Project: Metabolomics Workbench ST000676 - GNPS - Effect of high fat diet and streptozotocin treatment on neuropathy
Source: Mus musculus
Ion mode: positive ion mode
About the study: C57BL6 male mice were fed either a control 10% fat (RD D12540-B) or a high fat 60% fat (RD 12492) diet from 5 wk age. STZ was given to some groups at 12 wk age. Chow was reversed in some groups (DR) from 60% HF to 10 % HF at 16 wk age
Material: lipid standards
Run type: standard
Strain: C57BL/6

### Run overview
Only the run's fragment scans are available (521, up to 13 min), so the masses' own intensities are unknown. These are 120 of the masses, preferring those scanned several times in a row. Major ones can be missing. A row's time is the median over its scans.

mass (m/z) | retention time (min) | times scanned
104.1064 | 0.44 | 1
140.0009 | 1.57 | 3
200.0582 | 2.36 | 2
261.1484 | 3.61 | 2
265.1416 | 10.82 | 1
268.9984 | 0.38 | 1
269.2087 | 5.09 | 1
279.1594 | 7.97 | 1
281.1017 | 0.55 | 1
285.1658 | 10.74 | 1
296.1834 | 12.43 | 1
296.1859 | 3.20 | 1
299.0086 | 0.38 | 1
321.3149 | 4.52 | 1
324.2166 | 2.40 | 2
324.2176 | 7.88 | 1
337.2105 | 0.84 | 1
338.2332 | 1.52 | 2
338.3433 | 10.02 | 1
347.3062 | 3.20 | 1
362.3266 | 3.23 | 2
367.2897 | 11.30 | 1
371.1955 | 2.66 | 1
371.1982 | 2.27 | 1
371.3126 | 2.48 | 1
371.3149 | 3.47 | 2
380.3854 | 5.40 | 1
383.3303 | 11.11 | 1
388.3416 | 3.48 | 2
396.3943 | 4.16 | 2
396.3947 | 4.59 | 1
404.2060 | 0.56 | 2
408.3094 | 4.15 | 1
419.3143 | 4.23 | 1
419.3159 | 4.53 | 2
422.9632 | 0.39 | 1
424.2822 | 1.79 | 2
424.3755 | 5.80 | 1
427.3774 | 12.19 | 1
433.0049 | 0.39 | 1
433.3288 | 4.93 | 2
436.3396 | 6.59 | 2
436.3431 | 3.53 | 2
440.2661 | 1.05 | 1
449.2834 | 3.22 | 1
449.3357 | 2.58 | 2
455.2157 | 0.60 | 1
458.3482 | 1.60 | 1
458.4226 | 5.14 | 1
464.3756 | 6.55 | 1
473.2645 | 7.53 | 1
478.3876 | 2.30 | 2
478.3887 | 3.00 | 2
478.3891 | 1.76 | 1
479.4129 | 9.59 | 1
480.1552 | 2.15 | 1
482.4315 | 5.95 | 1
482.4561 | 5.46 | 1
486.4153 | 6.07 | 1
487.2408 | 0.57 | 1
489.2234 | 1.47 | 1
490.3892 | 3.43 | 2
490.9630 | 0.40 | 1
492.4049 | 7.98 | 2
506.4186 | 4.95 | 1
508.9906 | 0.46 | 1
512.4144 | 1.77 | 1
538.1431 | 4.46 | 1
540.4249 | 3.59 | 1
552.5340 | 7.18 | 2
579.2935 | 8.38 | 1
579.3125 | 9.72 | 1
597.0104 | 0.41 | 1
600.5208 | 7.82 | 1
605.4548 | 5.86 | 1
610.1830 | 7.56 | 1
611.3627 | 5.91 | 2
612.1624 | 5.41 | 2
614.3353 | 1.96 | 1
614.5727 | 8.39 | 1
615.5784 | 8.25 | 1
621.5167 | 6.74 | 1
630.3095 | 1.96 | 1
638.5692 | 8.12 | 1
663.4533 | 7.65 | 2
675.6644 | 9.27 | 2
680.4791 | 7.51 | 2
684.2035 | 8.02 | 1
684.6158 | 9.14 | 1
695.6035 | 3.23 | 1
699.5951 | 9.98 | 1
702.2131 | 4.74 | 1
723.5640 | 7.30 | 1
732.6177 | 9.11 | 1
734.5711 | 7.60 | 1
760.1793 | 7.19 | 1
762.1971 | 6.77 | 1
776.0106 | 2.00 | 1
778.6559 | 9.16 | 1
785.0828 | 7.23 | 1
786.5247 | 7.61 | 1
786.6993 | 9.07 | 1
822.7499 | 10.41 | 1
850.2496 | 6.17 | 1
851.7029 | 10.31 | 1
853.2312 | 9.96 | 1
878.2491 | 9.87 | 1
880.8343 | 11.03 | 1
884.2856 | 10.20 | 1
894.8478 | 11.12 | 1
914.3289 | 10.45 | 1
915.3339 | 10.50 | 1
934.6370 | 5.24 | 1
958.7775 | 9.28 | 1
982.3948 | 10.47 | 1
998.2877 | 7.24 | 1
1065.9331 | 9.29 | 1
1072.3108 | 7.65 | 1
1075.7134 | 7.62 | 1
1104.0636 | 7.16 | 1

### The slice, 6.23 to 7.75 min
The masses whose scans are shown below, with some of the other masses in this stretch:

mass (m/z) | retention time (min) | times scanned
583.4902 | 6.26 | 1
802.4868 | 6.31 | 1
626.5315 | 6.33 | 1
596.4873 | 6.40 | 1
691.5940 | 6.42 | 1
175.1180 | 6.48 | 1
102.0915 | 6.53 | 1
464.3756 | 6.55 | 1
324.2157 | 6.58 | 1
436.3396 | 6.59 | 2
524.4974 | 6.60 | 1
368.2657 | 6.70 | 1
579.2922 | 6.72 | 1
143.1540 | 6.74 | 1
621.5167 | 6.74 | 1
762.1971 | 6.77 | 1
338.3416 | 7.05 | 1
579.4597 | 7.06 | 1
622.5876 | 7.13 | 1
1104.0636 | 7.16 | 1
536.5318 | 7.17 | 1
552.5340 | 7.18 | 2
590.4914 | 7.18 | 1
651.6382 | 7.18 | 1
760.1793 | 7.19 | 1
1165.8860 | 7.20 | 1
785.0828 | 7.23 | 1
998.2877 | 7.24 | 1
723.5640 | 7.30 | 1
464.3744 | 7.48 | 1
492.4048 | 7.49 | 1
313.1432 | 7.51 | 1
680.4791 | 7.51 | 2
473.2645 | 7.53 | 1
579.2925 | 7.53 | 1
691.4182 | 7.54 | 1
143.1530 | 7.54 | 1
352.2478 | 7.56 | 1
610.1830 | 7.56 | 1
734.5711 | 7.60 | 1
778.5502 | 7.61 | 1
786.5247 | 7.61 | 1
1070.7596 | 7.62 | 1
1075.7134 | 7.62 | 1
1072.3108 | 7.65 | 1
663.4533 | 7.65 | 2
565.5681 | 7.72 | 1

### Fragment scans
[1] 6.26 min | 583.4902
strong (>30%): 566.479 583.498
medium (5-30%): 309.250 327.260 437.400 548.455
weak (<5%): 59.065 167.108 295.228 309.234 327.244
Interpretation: Ion formula probably C35H67O6+. Another ion of the same compound would help confirm this.

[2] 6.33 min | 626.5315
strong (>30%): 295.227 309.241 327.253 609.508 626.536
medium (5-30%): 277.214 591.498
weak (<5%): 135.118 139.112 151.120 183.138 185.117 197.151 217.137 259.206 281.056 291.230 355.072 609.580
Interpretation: Precursor loses NH3 to 609.508, H2O + NH3 to 591.498. Ranked ion formulas (unconfirmed): C37H72NO6+, score 0.81. The first would be C37H68O6 as [M+NH4]+. Assuming C37H72NO6+: fragments: 609.508 C37H69O6+, 591.498 C37H67O5+, 327.253 C19H35O4+, 309.241 C19H33O3+, 295.227 C18H31O3+, 277.214 C18H29O2+, 259.206 C18H27O+, 185.117 C10H17O3+.

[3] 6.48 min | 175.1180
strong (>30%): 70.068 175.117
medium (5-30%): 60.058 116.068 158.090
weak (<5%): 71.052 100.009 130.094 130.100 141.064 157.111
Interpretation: Ion formula C6H15N4O2+; adduct and structure open. This scan alone may not settle the call.

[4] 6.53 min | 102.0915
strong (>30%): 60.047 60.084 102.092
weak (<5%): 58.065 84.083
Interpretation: Ion formula probably C5H12NO+.

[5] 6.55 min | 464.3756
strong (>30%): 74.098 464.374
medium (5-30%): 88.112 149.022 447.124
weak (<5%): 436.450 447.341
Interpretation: Ion formula probably C28H50NO4+. This scan alone may not settle the call.
Peak formulas, by exact mass:
- 74.098 C4H12N+
- 88.112 C5H14N+
- 149.022 C8H5O3+
- 464.374 precursor

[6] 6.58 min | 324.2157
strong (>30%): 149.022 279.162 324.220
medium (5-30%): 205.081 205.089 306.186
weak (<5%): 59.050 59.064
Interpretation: Ranked ion formulas (unconfirmed): C18H30NO4+, score 0.68. The first would be C18H29NO4 as [M+H]+. Assuming C18H30NO4+: fragments: 279.162 C16H23O4+, 149.022 C8H5O3+.

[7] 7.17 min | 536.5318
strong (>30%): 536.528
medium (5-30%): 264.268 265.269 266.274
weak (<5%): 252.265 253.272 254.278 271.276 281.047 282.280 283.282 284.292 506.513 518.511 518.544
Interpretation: Ion formula probably C35H68NO2+. The selected precursor is its M+2 isotope peak.

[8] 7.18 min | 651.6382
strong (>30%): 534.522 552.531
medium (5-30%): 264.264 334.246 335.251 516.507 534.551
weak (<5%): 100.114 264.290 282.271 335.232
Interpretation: Likely the lipid Cer 41:2;O2 (C41H79NO3, [M+NH4]+).
Peak formulas, by exact mass:
- 534.522 C35H68NO2+
- 552.531 C35H70NO3+ (loss of C6H13N)

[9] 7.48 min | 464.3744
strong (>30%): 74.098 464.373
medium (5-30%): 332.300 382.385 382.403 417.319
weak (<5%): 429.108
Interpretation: Ion formula probably C28H50NO4+. Likely class: Steroids and steroid derivatives. This scan alone may not settle the call.
Peak formulas, by exact mass:
- 74.098 C4H12N+
- 464.373 precursor

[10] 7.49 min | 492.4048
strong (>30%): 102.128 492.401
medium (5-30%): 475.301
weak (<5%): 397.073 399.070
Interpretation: Ion formula probably C30H54NO4+.

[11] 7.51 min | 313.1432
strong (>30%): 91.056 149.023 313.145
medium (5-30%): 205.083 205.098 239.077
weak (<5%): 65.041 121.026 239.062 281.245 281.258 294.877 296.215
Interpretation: Likely Benzyl butyl phthalate, CCCCOC(=O)c1ccccc1C(=O)OCc1ccccc1 or a close isomer (C19H20O4, [M+H]+). This scan alone may not settle the call.
Peak formulas, by exact mass:
- 91.056 C7H7+
- 149.023 C8H5O3+
- 313.145 precursor

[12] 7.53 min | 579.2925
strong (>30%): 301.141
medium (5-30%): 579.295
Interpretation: Ion formula probably C32H44NaO8+. This scan alone may not settle the call.

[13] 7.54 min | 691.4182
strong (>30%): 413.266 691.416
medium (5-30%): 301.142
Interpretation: Ion formula probably C40H60NaO8+. This scan alone may not settle the call.

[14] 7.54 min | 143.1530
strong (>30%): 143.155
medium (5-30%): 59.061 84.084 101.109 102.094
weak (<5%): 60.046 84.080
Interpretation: Ion C8H19N2+, likely [M+H]+ of C8H18N2; structure open.

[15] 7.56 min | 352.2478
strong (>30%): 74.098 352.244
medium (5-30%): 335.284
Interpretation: Ion formula C20H34NO4+; adduct and structure open. This scan alone may not settle the call.

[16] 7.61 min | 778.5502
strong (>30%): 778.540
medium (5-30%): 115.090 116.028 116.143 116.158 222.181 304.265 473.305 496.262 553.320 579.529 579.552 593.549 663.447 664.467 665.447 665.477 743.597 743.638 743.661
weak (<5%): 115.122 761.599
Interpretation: Small ions: 116.143 C7H18N+, 115.122 C6H15N2+.

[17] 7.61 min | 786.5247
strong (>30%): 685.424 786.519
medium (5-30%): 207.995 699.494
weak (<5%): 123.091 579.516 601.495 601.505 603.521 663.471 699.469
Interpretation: Ion formula probably C40H78NNaO10P+.

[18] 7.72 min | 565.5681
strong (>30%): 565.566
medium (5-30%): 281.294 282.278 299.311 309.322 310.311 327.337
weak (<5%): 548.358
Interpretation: Likely N-[2-(hexadecanoylamino)ethyl]octadecanamide, CCCCCCCCCCCCCCCCCC(=O)NCCNC(=O)CCCCCCCCCCCCCCC or a close isomer (C36H72N2O2, [M+H]+). Likely class: Fatty Acyls.
Peak formulas, by exact mass:
- 281.294 C18H37N2+
- 282.278 C18H36NO+
- 310.311 C20H40NO+
- 327.337 C20H43N2O+
- 565.566 precursor

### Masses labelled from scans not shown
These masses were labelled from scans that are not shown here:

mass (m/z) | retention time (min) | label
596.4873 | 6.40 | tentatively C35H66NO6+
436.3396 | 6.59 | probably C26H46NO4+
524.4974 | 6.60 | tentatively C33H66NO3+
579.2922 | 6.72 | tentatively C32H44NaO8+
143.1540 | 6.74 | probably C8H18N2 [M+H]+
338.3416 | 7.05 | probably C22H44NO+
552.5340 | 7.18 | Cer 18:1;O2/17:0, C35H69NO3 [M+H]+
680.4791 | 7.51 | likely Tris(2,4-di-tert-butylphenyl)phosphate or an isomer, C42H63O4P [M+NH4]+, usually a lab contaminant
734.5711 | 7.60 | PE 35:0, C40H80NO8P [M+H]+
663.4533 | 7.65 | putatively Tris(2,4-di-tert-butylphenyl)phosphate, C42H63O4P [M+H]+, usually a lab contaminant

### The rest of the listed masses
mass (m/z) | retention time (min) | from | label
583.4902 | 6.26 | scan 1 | tentatively C35H67O6+
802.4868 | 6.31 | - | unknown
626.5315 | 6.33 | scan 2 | unknown
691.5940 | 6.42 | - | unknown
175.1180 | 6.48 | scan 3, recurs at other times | probably C6H15N4O2+ (perhaps background, or a peak's tail)
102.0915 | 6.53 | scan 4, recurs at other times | tentatively C5H12NO+ (perhaps background, or a peak's tail)
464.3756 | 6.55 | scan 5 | tentatively C28H50NO4+
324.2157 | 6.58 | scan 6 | unknown
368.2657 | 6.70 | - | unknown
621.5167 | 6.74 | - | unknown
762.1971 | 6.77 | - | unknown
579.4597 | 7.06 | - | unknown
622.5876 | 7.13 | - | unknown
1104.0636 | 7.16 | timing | probably [2M+H]+ of the molecule that gives 552.5340 (Cer 18:1;O2/17:0)
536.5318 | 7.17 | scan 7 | perhaps an isotope peak of C35H68NO2+
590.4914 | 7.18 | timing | probably [M+K]+ of the molecule that gives 552.5340 (Cer 18:1;O2/17:0)
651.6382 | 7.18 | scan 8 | likely Cer 41:2;O2, C41H79NO3 [M+NH4]+
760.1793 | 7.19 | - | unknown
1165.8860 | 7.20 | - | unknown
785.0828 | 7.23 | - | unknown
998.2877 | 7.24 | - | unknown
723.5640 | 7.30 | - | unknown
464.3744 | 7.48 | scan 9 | tentatively C28H50NO4+
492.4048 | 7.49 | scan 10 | tentatively C30H54NO4+
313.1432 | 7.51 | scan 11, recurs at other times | likely Benzyl butyl phthalate or an isomer, C19H20O4 [M+H]+, usually a lab contaminant (perhaps background, or a peak's tail)
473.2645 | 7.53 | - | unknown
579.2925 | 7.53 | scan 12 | tentatively C32H44NaO8+
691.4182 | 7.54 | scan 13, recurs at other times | tentatively C40H60NaO8+ (perhaps background, or a peak's tail)
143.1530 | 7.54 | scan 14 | probably C8H18N2 [M+H]+
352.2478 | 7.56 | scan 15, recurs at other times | probably C20H34NO4+ (perhaps background, or a peak's tail)
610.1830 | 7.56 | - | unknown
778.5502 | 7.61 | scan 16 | unknown
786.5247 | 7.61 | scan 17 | tentatively C40H78NNaO10P+
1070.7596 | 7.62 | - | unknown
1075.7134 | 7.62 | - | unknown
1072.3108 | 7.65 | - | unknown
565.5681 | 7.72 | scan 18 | likely N-[2-(hexadecanoylamino)ethyl]octadecanamide or an isomer, C36H72N2O2 [M+H]+, usually a lab contaminant

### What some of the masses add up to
- At 7.18 min, 3 masses probably come from one molecule, Cer 18:1;O2/17:0 (C35H69NO3): 552.5340 [M+H]+, 590.4914 [M+K]+ and 1104.0636 [2M+H]+.